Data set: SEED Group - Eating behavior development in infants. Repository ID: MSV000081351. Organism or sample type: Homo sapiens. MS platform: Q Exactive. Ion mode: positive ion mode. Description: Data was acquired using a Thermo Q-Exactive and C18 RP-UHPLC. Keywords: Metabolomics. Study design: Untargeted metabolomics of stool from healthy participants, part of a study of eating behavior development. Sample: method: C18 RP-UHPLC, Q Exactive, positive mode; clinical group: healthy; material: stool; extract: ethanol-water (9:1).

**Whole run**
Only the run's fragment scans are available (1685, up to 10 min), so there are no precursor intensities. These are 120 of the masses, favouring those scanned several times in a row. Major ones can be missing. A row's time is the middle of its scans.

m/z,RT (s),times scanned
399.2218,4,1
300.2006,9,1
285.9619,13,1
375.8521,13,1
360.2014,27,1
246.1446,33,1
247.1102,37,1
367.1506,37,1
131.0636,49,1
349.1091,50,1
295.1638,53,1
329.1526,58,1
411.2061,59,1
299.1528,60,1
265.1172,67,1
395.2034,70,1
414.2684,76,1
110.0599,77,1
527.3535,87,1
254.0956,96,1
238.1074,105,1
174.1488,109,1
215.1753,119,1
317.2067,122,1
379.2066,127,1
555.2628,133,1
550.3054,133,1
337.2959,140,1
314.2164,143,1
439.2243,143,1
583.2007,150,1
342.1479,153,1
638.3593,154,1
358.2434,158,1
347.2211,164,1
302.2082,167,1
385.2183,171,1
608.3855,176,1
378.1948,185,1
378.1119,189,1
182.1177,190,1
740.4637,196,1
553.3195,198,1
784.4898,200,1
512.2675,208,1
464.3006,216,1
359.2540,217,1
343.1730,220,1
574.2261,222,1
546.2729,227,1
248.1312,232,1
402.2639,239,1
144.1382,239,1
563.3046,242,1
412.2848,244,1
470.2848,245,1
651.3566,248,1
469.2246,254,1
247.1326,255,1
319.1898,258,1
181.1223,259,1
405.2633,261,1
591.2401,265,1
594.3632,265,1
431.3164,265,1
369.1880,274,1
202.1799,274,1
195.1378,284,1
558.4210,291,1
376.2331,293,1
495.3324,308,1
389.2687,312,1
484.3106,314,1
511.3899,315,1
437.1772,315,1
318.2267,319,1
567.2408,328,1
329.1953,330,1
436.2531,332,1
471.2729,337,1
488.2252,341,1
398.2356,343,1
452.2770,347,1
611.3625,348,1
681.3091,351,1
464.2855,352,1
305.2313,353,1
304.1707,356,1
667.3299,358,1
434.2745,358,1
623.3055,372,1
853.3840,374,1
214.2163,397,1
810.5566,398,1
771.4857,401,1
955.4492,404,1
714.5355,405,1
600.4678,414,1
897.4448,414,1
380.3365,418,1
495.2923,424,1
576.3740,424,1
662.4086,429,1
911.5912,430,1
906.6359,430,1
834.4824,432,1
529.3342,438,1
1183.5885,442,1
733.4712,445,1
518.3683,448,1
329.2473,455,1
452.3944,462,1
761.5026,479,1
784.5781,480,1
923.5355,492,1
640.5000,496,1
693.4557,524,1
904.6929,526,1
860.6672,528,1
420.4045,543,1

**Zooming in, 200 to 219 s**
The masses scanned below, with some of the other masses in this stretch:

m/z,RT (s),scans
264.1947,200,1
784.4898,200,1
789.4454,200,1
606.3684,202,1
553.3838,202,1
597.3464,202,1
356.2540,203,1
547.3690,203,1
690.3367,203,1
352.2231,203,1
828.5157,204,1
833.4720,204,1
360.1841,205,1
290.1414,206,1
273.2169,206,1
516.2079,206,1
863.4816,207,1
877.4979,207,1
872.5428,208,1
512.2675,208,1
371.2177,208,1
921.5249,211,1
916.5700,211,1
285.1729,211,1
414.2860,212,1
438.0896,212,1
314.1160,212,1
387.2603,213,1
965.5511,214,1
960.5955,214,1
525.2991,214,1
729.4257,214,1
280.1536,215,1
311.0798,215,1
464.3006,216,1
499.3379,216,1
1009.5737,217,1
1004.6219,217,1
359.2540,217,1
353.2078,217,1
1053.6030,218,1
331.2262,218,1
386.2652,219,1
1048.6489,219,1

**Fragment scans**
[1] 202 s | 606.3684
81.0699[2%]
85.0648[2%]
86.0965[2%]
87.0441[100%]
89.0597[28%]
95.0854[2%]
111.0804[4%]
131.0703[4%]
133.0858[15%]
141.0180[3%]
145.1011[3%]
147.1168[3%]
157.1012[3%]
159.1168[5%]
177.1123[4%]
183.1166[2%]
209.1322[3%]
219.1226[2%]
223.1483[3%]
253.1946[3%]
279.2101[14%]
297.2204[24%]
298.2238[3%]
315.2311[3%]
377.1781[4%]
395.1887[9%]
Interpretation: Ion C26H56NO14+, likely [M+NH4]+ of C26H52O14; structure open. (p = 0.93). Likely class: Carboxylic acids and derivatives.
Chance of each structure for C26H52O14 [M+NH4]+:
  CC(=O)OCCOCCOCCOCCOCCOCCOCCOCCOCCOCCOCCOCCO (in silico): 0.23
  none of these: 0.77
Peak assignments:
  87.0441 = C4H7O2+
  89.0597 = C4H9O2+
  111.0804 = C7H11O+
  159.1168 = C12H15+
  279.2101 = C21H27+
  297.2204 = C21H29O+

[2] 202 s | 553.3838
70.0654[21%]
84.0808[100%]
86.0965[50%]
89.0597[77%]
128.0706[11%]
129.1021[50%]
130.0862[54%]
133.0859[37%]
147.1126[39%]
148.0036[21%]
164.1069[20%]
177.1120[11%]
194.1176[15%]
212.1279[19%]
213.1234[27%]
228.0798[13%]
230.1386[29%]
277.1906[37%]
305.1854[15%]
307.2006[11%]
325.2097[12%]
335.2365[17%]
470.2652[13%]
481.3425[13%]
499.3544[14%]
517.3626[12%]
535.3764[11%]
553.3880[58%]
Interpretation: Ion C30H53N2O7+, likely [M+H]+ of C30H52N2O7; structure open. (p = 0.85).
Chance of each structure for C30H52N2O7 [M+H]+:
  CC(CCC(=O)NC(CCCCN)C(=O)O)C1CCC2C3C(O)C(O)C4CC(O)CCC4(C)C3CC(O)C12C (in silico): 0.14
  CC(CCC(=O)NC(CCCCN)C(=O)O)C1CCC2C3C(O)CC4CC(O)CC(O)C4(C)C3CC(O)C12C (in silico): 0.03
  none of these: 0.83
Peak assignments:
  70.0654 = C4H8N+
  84.0808 = C5H10N+
  86.0965 = C5H12N+
  128.0706 = C6H10NO2+
  129.1021 = C6H13N2O+
  130.0862 = C6H12NO2+
  147.1126 = C6H15N2O2+
  164.1069 = C10H14NO+
  194.1176 = C11H16NO2+
  212.1279 = C11H18NO3+
  213.1234 = C10H17N2O3+
  228.0798 = C17H10N+
  230.1386 = C11H20NO4+
  277.1906 = C16H25N2O2+
  305.1854 = C17H25N2O3+
  307.2006 = C17H27N2O3+
  481.3425 = C30H45N2O3+
  499.3544 = C30H47N2O4+ (3 H2O lost)
  517.3626 = C30H49N2O5+ (2 H2O lost)
  553.3880 = precursor

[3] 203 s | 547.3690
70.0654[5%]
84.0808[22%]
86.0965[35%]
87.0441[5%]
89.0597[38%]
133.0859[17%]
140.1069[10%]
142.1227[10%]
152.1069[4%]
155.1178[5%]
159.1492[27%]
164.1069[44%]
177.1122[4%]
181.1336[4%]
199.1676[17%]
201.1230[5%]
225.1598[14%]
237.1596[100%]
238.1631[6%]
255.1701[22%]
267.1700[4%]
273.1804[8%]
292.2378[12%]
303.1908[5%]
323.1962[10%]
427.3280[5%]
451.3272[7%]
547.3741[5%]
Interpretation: Low-mass fragments fit 164.1069 C10H14NO+, 159.1492 C8H19N2O+, 155.1178 C8H15N2O+, 142.1227 C8H16NO+, 140.1069 C8H14NO+, 89.0597 C4H9O2+, 87.0441 C4H7O2+, 86.0965 C5H12N+, 84.0808 C5H10N+. No confident formula. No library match.

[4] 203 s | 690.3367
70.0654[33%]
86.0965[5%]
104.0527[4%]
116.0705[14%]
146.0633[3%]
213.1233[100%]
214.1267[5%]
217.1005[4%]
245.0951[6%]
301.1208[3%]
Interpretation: Composition C30H52N5O11S+; not identified further. (p = 0.91).
Peak assignments:
  70.0654 = C4H8N+
  86.0965 = C5H12N+
  116.0705 = C5H10NO2+
  213.1233 = C10H17N2O3+

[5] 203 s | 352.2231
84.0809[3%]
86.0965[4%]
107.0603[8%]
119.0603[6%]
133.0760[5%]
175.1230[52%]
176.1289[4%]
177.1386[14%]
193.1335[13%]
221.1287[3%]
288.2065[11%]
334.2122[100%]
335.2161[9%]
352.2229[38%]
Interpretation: Ion C18H30N3O4+, likely [M+H]+ of C18H29N3O4; structure open. (p = 0.90). Likely class: Carboxylic acids and derivatives.
Peak assignments:
  86.0965 = C5H12N+
  107.0603 = C6H7N2+
  119.0603 = C7H7N2+
  175.1230 = C11H15N2+
  177.1386 = C11H17N2+
  193.1335 = C11H17N2O+
  288.2065 = C17H26N3O+ (CH2O2 + H2O lost)
  334.2122 = C18H28N3O3+ (H2O lost)
  352.2229 = precursor

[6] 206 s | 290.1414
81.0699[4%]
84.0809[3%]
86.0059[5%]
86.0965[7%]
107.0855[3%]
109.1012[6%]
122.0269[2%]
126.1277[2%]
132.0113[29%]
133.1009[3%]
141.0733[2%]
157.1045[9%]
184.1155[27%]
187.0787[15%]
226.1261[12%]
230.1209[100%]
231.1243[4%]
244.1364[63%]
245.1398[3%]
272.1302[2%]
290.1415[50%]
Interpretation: Ion C13H24NO4S+, likely [M+H]+ of C13H23NO4S; structure open. (p = 0.71).
Peak assignments:
  86.0059 = C3H4NS+
  86.0965 = C5H12N+
  109.1012 = C8H13+
  132.0113 = C4H6NO2S+
  157.1045 = C9H17S+
  184.1155 = C10H18NS+
  187.0787 = C9H15O2S+
  226.1261 = C12H20NOS+ (CH2O2 + H2O lost)
  230.1209 = C11H20NO2S+ (C2H4O2 lost)
  244.1364 = C12H22NO2S+ (CH2O2 lost)
  290.1415 = precursor

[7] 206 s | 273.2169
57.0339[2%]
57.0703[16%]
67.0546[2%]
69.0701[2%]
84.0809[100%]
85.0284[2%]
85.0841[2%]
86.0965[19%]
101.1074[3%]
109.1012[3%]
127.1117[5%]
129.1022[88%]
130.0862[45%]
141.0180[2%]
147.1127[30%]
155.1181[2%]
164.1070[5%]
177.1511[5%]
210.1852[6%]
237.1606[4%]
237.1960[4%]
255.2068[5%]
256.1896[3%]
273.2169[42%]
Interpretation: Level 2: Lys-C8:0 | C14H28N2O3 | [M+H]+ | CCCCCCCC(=O)NC(CCCCN)C(=O)O.
Peak assignments:
  57.0703 = C4H9+
  67.0546 = C5H7+
  84.0809 = C5H10N+
  101.1074 = C5H13N2+
  109.1012 = C8H13+
  127.1117 = C8H15O+
  129.1022 = C6H13N2O+
  130.0862 = C6H12NO2+
  147.1127 = C6H15N2O2+
  210.1852 = C13H24NO+ (CH5NO2 lost)
  237.1960 = C14H25N2O+ (2 H2O lost)
  255.2068 = C14H27N2O2+ (H2O lost)
  256.1896 = C14H26NO3+ (NH3 lost)
  273.2169 = precursor

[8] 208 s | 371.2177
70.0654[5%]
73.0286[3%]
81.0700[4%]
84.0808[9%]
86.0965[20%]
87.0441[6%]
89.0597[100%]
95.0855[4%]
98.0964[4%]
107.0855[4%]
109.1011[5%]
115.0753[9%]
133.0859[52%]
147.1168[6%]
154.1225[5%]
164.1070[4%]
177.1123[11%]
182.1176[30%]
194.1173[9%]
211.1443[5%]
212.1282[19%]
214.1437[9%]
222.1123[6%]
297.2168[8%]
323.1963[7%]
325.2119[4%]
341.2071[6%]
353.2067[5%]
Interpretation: Tentative composition C18H31N2O6+. (p = 0.80).
Peak assignments:
  70.0654 = C4H8N+
  84.0808 = C5H10N+
  86.0965 = C5H12N+
  87.0441 = C4H7O2+
  89.0597 = C4H9O2+
  95.0855 = C7H11+
  109.1011 = C8H13+
  115.0753 = C6H11O2+
  147.1168 = C11H15+
  154.1225 = C9H16NO+
  164.1070 = C10H14NO+
  177.1123 = C8H17O4+
  182.1176 = C10H16NO2+
  194.1173 = C11H16NO2+
  211.1443 = C11H19N2O2+
  212.1282 = C11H18NO3+
  214.1437 = C11H20NO3+
  222.1123 = C12H16NO3+
  297.2168 = C16H29N2O3+ (C2H2O3 lost)
  323.1963 = C17H27N2O4+ (CH4O2 lost)
  325.2119 = C17H29N2O4+ (CH2O2 lost)
  341.2071 = C17H29N2O5+ (CH2O lost)
  353.2067 = C18H29N2O5+ (H2O lost)

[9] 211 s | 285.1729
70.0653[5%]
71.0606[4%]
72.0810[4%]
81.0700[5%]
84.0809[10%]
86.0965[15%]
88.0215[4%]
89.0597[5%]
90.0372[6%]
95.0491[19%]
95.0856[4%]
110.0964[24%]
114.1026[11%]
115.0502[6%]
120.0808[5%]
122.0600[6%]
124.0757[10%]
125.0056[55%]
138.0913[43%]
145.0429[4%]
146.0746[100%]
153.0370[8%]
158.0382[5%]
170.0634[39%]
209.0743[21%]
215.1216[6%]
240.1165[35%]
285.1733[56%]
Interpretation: Tentatively CN=C(NC)NCCSCc1ccc(CN(C)C)o1 or a related isomer (C13H24N4OS, [M+H]+). (p = 0.52). Likely class: Organonitrogen compounds.
Chance of each structure for C13H24N4OS [M+H]+:
  CN=C(NC)NCCSCc1ccc(CN(C)C)o1: 0.42
  CNC(=CN)NCCSCc1ccc(CN(C)C)o1: 0.03
  none of these: 0.55
Peak assignments:
  70.0653 = C4H8N+
  71.0606 = C3H7N2+
  81.0700 = C6H9+
  84.0809 = C5H10N+
  86.0965 = C5H12N+
  90.0372 = C3H8NS+
  95.0491 = C6H7O+
  95.0856 = C7H11+
  110.0964 = C7H12N+
  114.1026 = C5H12N3+
  120.0808 = C8H10N+
  122.0600 = C7H8NO+
  124.0757 = C7H10NO+
  125.0056 = C6H5OS+
  138.0913 = C8H12NO+
  146.0746 = C5H12N3S+
  153.0370 = C8H9OS+
  158.0382 = C5H8N3OS+
  170.0634 = C8H12NOS+
  215.1216 = C10H19N2OS+ (C3H6N2 lost)
  240.1165 = C11H18N3OS+ (C2H7N lost)
  285.1733 = precursor

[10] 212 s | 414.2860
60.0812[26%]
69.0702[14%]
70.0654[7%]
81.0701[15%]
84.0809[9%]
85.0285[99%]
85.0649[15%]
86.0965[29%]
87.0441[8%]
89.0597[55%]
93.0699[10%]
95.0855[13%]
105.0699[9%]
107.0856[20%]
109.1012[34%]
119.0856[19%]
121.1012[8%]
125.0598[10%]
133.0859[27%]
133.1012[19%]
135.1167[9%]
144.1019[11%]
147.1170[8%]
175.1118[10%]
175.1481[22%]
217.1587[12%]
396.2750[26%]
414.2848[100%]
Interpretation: acylcarnitine; CAR 15:2;O2; C22H39NO6; [M+H]+. The places of the oxygens and of any double bond are not determined.
Peak assignments:
  60.0812 = C3H10N+
  69.0702 = C5H9+
  70.0654 = C4H8N+
  81.0701 = C6H9+
  84.0809 = C5H10N+
  85.0285 = C4H5O2+
  85.0649 = C5H9O+
  86.0965 = C5H12N+
  87.0441 = C4H7O2+
  93.0699 = C7H9+
  95.0855 = C7H11+
  105.0699 = C8H9+
  107.0856 = C8H11+
  109.1012 = C8H13+
  119.0856 = C9H11+
  121.1012 = C9H13+
  125.0598 = C7H9O2+
  135.1167 = C10H15+
  144.1019 = C7H14NO2+
  147.1170 = C11H15+
  175.1118 = C12H15O+
  175.1481 = C13H19+
  217.1587 = C15H21O+
  396.2750 = C22H38NO5+ (H2O lost)
  414.2848 = precursor

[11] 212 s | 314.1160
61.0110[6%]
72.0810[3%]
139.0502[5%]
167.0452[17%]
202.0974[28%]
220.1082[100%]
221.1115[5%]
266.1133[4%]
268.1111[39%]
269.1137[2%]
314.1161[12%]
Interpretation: Tentative composition C13H20N3O4S+. (p = 0.54).
Peak assignments:
  61.0110 = C2H5S+
  139.0502 = C6H7N2O2+
  167.0452 = C7H7N2O3+
  202.0974 = C11H12N3O+
  220.1082 = C11H14N3O2+ (C2H6O2S lost)
  266.1133 = C12H16N3O4+ (CH4S lost)
  268.1111 = C12H18N3O2S+ (CH2O2 lost)
  314.1161 = precursor

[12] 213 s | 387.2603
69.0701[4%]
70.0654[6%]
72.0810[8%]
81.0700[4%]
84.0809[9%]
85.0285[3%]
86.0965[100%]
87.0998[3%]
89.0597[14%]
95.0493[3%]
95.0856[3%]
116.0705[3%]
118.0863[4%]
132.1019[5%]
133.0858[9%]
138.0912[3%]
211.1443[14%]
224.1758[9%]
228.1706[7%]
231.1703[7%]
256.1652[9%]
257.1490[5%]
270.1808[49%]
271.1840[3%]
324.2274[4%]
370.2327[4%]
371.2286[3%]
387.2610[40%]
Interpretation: Ion C18H35N4O5+, likely [M+H]+ of C18H34N4O5; structure open. (p = 0.97). Likely class: Carboxylic acids and derivatives.
Peak assignments:
  69.0701 = C5H9+
  70.0654 = C4H8N+
  72.0810 = C4H10N+
  84.0809 = C5H10N+
  86.0965 = C5H12N+
  118.0863 = C5H12NO2+
  132.1019 = C6H14NO2+
  211.1443 = C11H19N2O2+
  224.1758 = C12H22N3O+
  228.1706 = C11H22N3O2+
  231.1703 = C11H23N2O3+
  256.1652 = C12H22N3O3+
  257.1490 = C12H21N2O4+
  270.1808 = C13H24N3O3+
  370.2327 = C18H32N3O5+ (NH3 lost)
  387.2610 = precursor

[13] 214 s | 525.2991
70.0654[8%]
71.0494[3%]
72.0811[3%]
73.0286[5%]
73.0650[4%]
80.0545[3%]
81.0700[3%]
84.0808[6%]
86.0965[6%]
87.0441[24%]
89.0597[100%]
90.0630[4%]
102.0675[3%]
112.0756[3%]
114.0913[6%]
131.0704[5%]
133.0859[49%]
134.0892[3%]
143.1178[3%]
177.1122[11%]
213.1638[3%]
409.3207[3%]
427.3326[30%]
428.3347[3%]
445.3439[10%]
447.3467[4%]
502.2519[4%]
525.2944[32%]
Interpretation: Tentative composition C27H45N2O6S+. A better scan would help confirm this. (p = 0.79).
Peak assignments:
  70.0654 = C4H8N+
  73.0286 = C3H5O2+
  73.0650 = C4H9O+
  84.0808 = C5H10N+
  86.0965 = C5H12N+
  87.0441 = C4H7O2+
  114.0913 = C6H12NO+
  131.0704 = C6H11O3+
  427.3326 = C27H43N2O2+ (H2O4S lost)
  445.3439 = C27H45N2O3+ (SO3 lost)
  525.2944 = precursor

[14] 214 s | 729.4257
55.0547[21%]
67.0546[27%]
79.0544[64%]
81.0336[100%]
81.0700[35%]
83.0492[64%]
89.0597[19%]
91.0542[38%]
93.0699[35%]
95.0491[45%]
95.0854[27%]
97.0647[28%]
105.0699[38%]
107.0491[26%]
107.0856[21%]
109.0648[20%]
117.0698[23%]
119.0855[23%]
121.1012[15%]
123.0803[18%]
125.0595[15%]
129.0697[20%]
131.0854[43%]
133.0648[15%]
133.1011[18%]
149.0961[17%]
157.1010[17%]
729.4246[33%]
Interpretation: Low-mass fragments fit 157.1010 C12H13+, 149.0961 C10H13O+, 131.0854 C10H11+, 129.0697 C10H9+, 125.0595 C7H9O2+, 123.0803 C8H11O+, 121.1012 C9H13+, 119.0855 C9H11+, 117.0698 C9H9+, 109.0648 C7H9O+, 107.0856 C8H11+, 107.0491 C7H7O+, 105.0699 C8H9+, 97.0647 C6H9O+, 95.0854 C7H11+, 95.0491 C6H7O+, 93.0699 C7H9+, 91.0542 C7H7+, 89.0597 C4H9O2+, 83.0492 C5H7O+, 81.0700 C6H9+, 81.0336 C5H5O+, 79.0544 C6H7+, 67.0546 C5H7+, 55.0547 C4H7+. No confident formula. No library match.

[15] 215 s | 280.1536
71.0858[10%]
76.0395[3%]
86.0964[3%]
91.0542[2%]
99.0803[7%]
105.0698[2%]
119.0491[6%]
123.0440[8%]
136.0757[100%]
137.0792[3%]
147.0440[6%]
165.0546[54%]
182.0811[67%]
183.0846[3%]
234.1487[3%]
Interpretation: Level 2: C15H21NO4 | [M+H]+ | Oc1ccc(CC(NC(=O)CCCCC)C(=O)O)cc1.
Peak assignments:
  71.0858 = C5H11+
  86.0964 = C5H12N+
  91.0542 = C7H7+ benzyl/tropylium
  99.0803 = C6H11O+
  119.0491 = C8H7O+
  123.0440 = C7H7O2+
  136.0757 = C8H10NO+ tyrosine immonium
  147.0440 = C9H7O2+
  165.0546 = C9H9O3+
  182.0811 = C9H12NO3+ (C6H10O lost)
  234.1487 = C14H20NO2+ (CH2O2 lost)

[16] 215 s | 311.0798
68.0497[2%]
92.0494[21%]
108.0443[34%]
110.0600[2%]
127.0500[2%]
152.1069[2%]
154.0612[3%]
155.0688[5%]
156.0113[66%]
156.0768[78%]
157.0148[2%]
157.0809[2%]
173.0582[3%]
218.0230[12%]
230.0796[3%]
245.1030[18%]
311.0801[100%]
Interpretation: Putatively Sulfadimethoxine (C12H14N4O4S, [M+H]+): COc1cc(NS(=O)(=O)c2ccc(N)cc2)nc(OC)n1 Alternative with the same formula: Sulfadoxine (COc1ncnc(NS(=O)(=O)c2ccc(N)cc2)c1OC). (Benzene and substituted derivatives).
Peak assignments:
  92.0494 = C6H6N+
  108.0443 = C6H6NO+
  110.0600 = C6H8NO+
  127.0500 = C5H7N2O2+
  154.0612 = C6H8N3O2+
  156.0113 = C6H6NO2S+
  156.0768 = C6H10N3O2+
  218.0230 = C6H8N3O4S+ (C6H7N lost)
  245.1030 = C12H13N4O2+ (H2O2S lost)
  311.0801 = precursor

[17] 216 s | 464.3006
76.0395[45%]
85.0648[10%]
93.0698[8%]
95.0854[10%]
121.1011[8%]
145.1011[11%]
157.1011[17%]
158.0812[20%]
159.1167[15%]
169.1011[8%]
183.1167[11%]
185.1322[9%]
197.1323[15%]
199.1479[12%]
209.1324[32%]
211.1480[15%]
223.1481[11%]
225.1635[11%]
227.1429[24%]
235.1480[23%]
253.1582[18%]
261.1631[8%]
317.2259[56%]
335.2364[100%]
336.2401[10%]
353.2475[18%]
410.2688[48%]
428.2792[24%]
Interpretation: Tentatively 7-oxo-glycodeoxycholate, CC(CCC(=O)NCC(=O)O)C1CCC2C3C(=O)CC4CC(O)CCC4(C)C3CC(O)C12C or a related isomer (C26H41NO6, [M+H]+). (p = 0.51).
Chance of each structure for C26H41NO6 [M+H]+:
  7-oxo-glycodeoxycholate, CC(CCC(=O)NCC(=O)O)C1CCC2C3C(=O)CC4CC(O)CCC4(C)C3CC(O)C12C: 0.25
  none of these: 0.75
Peak assignments:
  76.0395 = C2H6NO2+
  85.0648 = C5H9O+
  93.0698 = C7H9+
  95.0854 = C7H11+
  121.1011 = C9H13+
  145.1011 = C11H13+
  157.1011 = C12H13+
  158.0812 = C7H12NO3+
  159.1167 = C12H15+
  169.1011 = C13H13+
  183.1167 = C14H15+
  185.1322 = C14H17+
  197.1323 = C15H17+
  199.1479 = C15H19+
  209.1324 = C16H17+
  211.1480 = C16H19+
  223.1481 = C17H19+
  225.1635 = C17H21+
  227.1429 = C16H19O+
  235.1480 = C18H19+
  253.1582 = C18H21O+
  317.2259 = C24H29+
  335.2364 = C24H31O+
  353.2475 = C24H33O2+
  410.2688 = C26H36NO3+ (3 H2O lost)
  428.2792 = C26H38NO4+ (2 H2O lost)

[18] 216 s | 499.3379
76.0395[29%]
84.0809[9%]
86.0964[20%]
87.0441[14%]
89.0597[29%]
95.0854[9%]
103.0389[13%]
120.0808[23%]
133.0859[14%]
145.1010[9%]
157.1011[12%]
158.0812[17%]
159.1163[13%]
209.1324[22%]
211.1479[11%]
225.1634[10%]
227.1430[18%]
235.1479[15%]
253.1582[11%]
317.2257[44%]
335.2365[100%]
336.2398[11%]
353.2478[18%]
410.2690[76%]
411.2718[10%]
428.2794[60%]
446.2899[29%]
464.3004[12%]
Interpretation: Ion C26H47N2O7+, likely [M+NH4]+ of C26H43NO7; structure open. (p = 0.96). Likely class: Steroids and steroid derivatives.
Peak assignments:
  76.0395 = C2H6NO2+
  84.0809 = C5H10N+
  86.0964 = C5H12N+
  87.0441 = C4H7O2+
  95.0854 = C7H11+
  103.0389 = C4H7O3+
  120.0808 = C8H10N+
  145.1010 = C11H13+
  157.1011 = C12H13+
  158.0812 = C7H12NO3+
  159.1163 = C12H15+
  209.1324 = C16H17+
  211.1479 = C16H19+
  225.1634 = C17H21+
  227.1430 = C16H19O+
  235.1479 = C18H19+
  253.1582 = C18H21O+
  335.2365 = C24H31O+
  353.2478 = C24H33O2+
  410.2690 = C26H36NO3+
  428.2794 = C26H38NO4+
  446.2899 = C26H40NO5+ (2 H2O + NH3 lost)
  464.3004 = C26H42NO6+ (H2O + NH3 lost)

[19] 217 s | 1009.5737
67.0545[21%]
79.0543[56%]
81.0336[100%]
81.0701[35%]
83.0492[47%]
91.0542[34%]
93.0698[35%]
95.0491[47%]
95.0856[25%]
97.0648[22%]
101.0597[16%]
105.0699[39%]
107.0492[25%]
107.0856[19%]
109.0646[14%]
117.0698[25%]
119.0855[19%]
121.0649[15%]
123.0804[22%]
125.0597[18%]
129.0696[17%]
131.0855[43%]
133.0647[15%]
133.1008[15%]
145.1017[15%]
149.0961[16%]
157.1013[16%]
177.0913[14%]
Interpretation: Likely OCCOCCOCCOCCOCCOCCOCCOCCOCCOCCOCCOCCOCCOCCOCCOCCOCCOCCOCCOCCOCCOCCO (C44H90O23, [M+Na]+). (p = 0.70). Likely class: Organooxygen compounds. Another ion of the same compound would help confirm this.
Peak assignments:
  67.0545 = C5H7+
  79.0543 = C6H7+
  81.0336 = C5H5O+
  81.0701 = C6H9+
  83.0492 = C5H7O+
  91.0542 = C7H7+
  93.0698 = C7H9+
  95.0491 = C6H7O+
  95.0856 = C7H11+
  97.0648 = C6H9O+
  101.0597 = C5H9O2+
  105.0699 = C8H9+
  107.0492 = C7H7O+
  107.0856 = C8H11+
  109.0646 = C7H9O+
  117.0698 = C9H9+
  119.0855 = C9H11+
  121.0649 = C8H9O+
  123.0804 = C8H11O+
  125.0597 = C7H9O2+
  129.0696 = C10H9+
  131.0855 = C10H11+
  133.0647 = C9H9O+
  145.1017 = C11H13+
  149.0961 = C10H13O+
  157.1013 = C12H13+
  177.0913 = C11H13O2+

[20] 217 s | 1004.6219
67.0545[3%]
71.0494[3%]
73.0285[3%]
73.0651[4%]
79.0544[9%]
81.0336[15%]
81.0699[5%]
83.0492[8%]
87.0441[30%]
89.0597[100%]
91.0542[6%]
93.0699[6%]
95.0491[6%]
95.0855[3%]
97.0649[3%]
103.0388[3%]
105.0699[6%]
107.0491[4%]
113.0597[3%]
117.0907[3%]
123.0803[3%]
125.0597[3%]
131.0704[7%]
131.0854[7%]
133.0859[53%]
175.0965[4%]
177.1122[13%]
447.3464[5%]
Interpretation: Elutes with scan 19, and the two masses fit one molecule, C44H90O23, as [M+Na]+ there and [M+NH4]+ here. Likely OCCOCCOCCOCCOCCOCCOCCOCCOCCOCCOCCOCCOCCOCCOCCOCCOCCOCCOCCOCCOCCOCCO (C44H90O23, [M+NH4]+). (p = 0.71).
Chance of each structure for C44H90O23 [M+NH4]+:
  OCCOCCOCCOCCOCCOCCOCCOCCOCCOCCOCCOCCOCCOCCOCCOCCOCCOCCOCCOCCOCCOCCO: 0.71
  none of these: 0.29
Peak assignments:
  79.0544 = C6H7+
  81.0336 = C5H5O+
  81.0699 = C6H9+
  83.0492 = C5H7O+
  87.0441 = C4H7O2+
  89.0597 = C4H9O2+
  91.0542 = C7H7+
  93.0699 = C7H9+
  95.0491 = C6H7O+
  105.0699 = C8H9+
  131.0704 = C6H11O3+
  131.0854 = C10H11+
  177.1122 = C8H17O4+
  447.3464 = C28H47O4+

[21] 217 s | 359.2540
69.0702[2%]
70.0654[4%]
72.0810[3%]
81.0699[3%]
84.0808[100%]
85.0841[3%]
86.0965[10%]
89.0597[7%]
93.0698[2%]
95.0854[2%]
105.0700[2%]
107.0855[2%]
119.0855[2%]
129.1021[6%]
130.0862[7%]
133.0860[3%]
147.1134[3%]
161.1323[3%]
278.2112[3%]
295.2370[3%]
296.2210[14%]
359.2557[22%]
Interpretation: Level 3: related to FA 12:2 amide of lysine, with +H2O2 (+34.0055 Da). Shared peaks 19, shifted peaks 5. That gives C18H34N2O5 ([M+H]+). The scaffold is a hypothesis.
Peak assignments:
  69.0702 = C5H9+
  81.0699 = C6H9+
  84.0808 = C5H10N+
  86.0965 = C5H12N+
  93.0698 = C7H9+
  95.0854 = C7H11+
  105.0700 = C8H9+
  107.0855 = C8H11+
  119.0855 = C9H11+
  129.1021 = C6H13N2O+
  130.0862 = C6H12NO2+
  147.1134 = C6H15N2O2+
  161.1323 = C12H17+
  296.2210 = C17H30NO3+ (CH5NO2 lost)
  359.2557 = precursor

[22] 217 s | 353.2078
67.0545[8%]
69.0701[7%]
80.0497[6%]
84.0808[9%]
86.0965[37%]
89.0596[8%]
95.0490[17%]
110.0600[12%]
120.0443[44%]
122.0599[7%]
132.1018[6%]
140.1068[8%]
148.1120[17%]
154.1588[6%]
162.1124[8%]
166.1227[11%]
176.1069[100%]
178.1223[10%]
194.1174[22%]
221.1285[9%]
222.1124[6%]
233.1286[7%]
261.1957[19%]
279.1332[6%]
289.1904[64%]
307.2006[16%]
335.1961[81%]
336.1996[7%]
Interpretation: Tentative composition C18H29N2O5+. A better scan would help confirm this. (p = 0.62).
Peak assignments:
  67.0545 = C5H7+
  69.0701 = C5H9+
  80.0497 = C5H6N+
  84.0808 = C5H10N+
  86.0965 = C5H12N+
  95.0490 = C6H7O+
  110.0600 = C6H8NO+
  120.0443 = C7H6NO+
  122.0599 = C7H8NO+
  132.1018 = C6H14NO2+
  140.1068 = C8H14NO+
  148.1120 = C10H14N+
  154.1588 = C10H20N+
  162.1124 = C7H16NO3+
  166.1227 = C10H16NO+
  176.1069 = C11H14NO+
  178.1223 = C11H16NO+
  194.1174 = C11H16NO2+
  221.1285 = C12H17N2O2+
  222.1124 = C12H16NO3+
  233.1286 = C13H17N2O2+
  261.1957 = C16H25N2O+ (C2H4O4 lost)
  279.1332 = C14H19N2O4+ (C4H10O lost)
  289.1904 = C17H25N2O2+ (CH2O2 + H2O lost)
  307.2006 = C17H27N2O3+ (CH2O2 lost)
  335.1961 = C18H27N2O4+ (H2O lost)

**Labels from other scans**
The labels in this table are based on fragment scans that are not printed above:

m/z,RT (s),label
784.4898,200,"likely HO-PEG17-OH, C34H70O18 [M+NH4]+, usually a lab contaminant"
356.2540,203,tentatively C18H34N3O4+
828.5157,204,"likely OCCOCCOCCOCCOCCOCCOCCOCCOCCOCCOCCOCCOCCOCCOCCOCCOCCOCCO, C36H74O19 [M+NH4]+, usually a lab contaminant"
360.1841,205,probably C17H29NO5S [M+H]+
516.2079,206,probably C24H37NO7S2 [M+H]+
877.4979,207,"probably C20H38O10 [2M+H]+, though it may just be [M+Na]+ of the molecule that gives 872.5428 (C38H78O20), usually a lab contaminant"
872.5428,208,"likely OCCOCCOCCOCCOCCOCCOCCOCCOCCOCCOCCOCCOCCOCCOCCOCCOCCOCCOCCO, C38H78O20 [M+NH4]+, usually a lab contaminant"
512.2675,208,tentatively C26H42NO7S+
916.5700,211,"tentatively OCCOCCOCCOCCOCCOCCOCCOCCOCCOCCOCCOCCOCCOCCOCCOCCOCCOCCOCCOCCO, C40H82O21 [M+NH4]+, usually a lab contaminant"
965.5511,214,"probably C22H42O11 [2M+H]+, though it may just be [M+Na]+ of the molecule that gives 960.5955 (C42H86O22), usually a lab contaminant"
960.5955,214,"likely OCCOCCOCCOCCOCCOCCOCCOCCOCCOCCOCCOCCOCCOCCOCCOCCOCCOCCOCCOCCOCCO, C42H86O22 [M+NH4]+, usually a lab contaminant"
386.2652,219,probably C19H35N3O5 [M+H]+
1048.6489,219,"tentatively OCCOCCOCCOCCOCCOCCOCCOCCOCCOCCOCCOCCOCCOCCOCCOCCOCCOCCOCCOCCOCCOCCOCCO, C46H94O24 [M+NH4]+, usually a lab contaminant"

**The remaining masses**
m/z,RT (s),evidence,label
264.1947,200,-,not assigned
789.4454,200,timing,"probably [M+Na]+ of the molecule that gives 784.4898 (likely HO-PEG17-OH), usually a lab contaminant"
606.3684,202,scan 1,probably C26H52O14 [M+NH4]+
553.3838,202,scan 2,probably C30H52N2O7 [M+H]+
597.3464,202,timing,probably [M+2Na-H]+ of the molecule that gives 553.3838 (C30H52N2O7)
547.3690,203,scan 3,not assigned
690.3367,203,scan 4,C30H52N5O11S+
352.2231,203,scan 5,probably C18H29N3O4 [M+H]+
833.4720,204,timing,"probably [M+Na]+ of the molecule that gives 828.5157 (C36H74O19), usually a lab contaminant"
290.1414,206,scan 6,probably C13H23NO4S [M+H]+
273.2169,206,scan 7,"putatively Lys-C8:0, C14H28N2O3 [M+H]+"
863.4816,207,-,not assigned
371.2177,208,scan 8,tentatively C18H31N2O6+
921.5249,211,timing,"probably [M+Na]+ of the molecule that gives 916.5700 (C40H82O21), usually a lab contaminant"
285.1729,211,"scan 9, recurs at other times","tentatively CN=C(NC)NCCSCc1ccc(CN(C)C)o1 or an isomer, C13H24N4OS [M+H]+ (perhaps background, or a peak's tail)"
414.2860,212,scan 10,"CAR 15:2;O2, C22H39NO6 [M+H]+"
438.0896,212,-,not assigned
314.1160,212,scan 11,tentatively C13H20N3O4S+
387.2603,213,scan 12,probably C18H34N4O5 [M+H]+
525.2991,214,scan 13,tentatively C27H45N2O6S+
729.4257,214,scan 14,not assigned
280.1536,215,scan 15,"putatively CCCCCC(=O)NC(Cc1ccc(O)cc1)C(=O)O, C15H21NO4 [M+H]+"
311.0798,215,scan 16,"putatively Sulfadimethoxine or an isomer, C12H14N4O4S [M+H]+, often an added standard"
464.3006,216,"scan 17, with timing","tentatively 7-oxo-glycodeoxycholate or an isomer, C26H41NO6 [M+H]+, though it may just be [M+H-H2O]+ of the molecule that gives 499.3379 (C26H43NO7)"
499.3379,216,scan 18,probably C26H43NO7 [M+NH4]+
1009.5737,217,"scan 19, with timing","probably [M+Na]+ of the molecule that gives 1004.6219 (C44H90O23), usually a lab contaminant"
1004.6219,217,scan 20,"likely OCCOCCOCCOCCOCCOCCOCCOCCOCCOCCOCCOCCOCCOCCOCCOCCOCCOCCOCCOCCOCCOCCO, C44H90O23 [M+NH4]+, usually a lab contaminant"
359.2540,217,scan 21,probably C18H34N2O5 [M+H]+
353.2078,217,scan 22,tentatively C18H29N2O5+
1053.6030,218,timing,"probably [M+Na]+ of the molecule that gives 1048.6489 (C46H94O24), usually a lab contaminant"
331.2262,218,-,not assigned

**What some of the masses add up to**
- At 200 s, 2 masses probably come from one molecule, likely HO-PEG17-OH (C34H70O18), usually a lab contaminant: 784.4898 [M+NH4]+ and 789.4454 [M+Na]+.
- At 202 s, 2 masses probably come from one molecule, C30H52N2O7: 553.3838 [M+H]+ and 597.3464 [M+2Na-H]+.
- At 204 s, 2 masses probably come from one molecule, likely OCCOCCOCCOCCOCCOCCOCCOCCOCCOCCOCCOCCOCCOCCOCCOCCOCCOCCO (C36H74O19), usually a lab contaminant: 828.5157 [M+NH4]+ and 833.4720 [M+Na]+.
- At 211 s, 2 masses probably come from one molecule, tentatively OCCOCCOCCOCCOCCOCCOCCOCCOCCOCCOCCOCCOCCOCCOCCOCCOCCOCCOCCOCCO (C40H82O21), usually a lab contaminant: 916.5700 [M+NH4]+ and 921.5249 [M+Na]+.
- At 217 s, 2 masses probably come from one molecule, likely OCCOCCOCCOCCOCCOCCOCCOCCOCCOCCOCCOCCOCCOCCOCCOCCOCCOCCOCCOCCOCCOCCO (C44H90O23), usually a lab contaminant: 1004.6219 [M+NH4]+ and 1009.5737 [M+Na]+.
- At 219 s, 2 masses probably come from one molecule, tentatively OCCOCCOCCOCCOCCOCCOCCOCCOCCOCCOCCOCCOCCOCCOCCOCCOCCOCCOCCOCCOCCOCCOCCO (C46H94O24), usually a lab contaminant: 1048.6489 [M+NH4]+ and 1053.6030 [M+Na]+.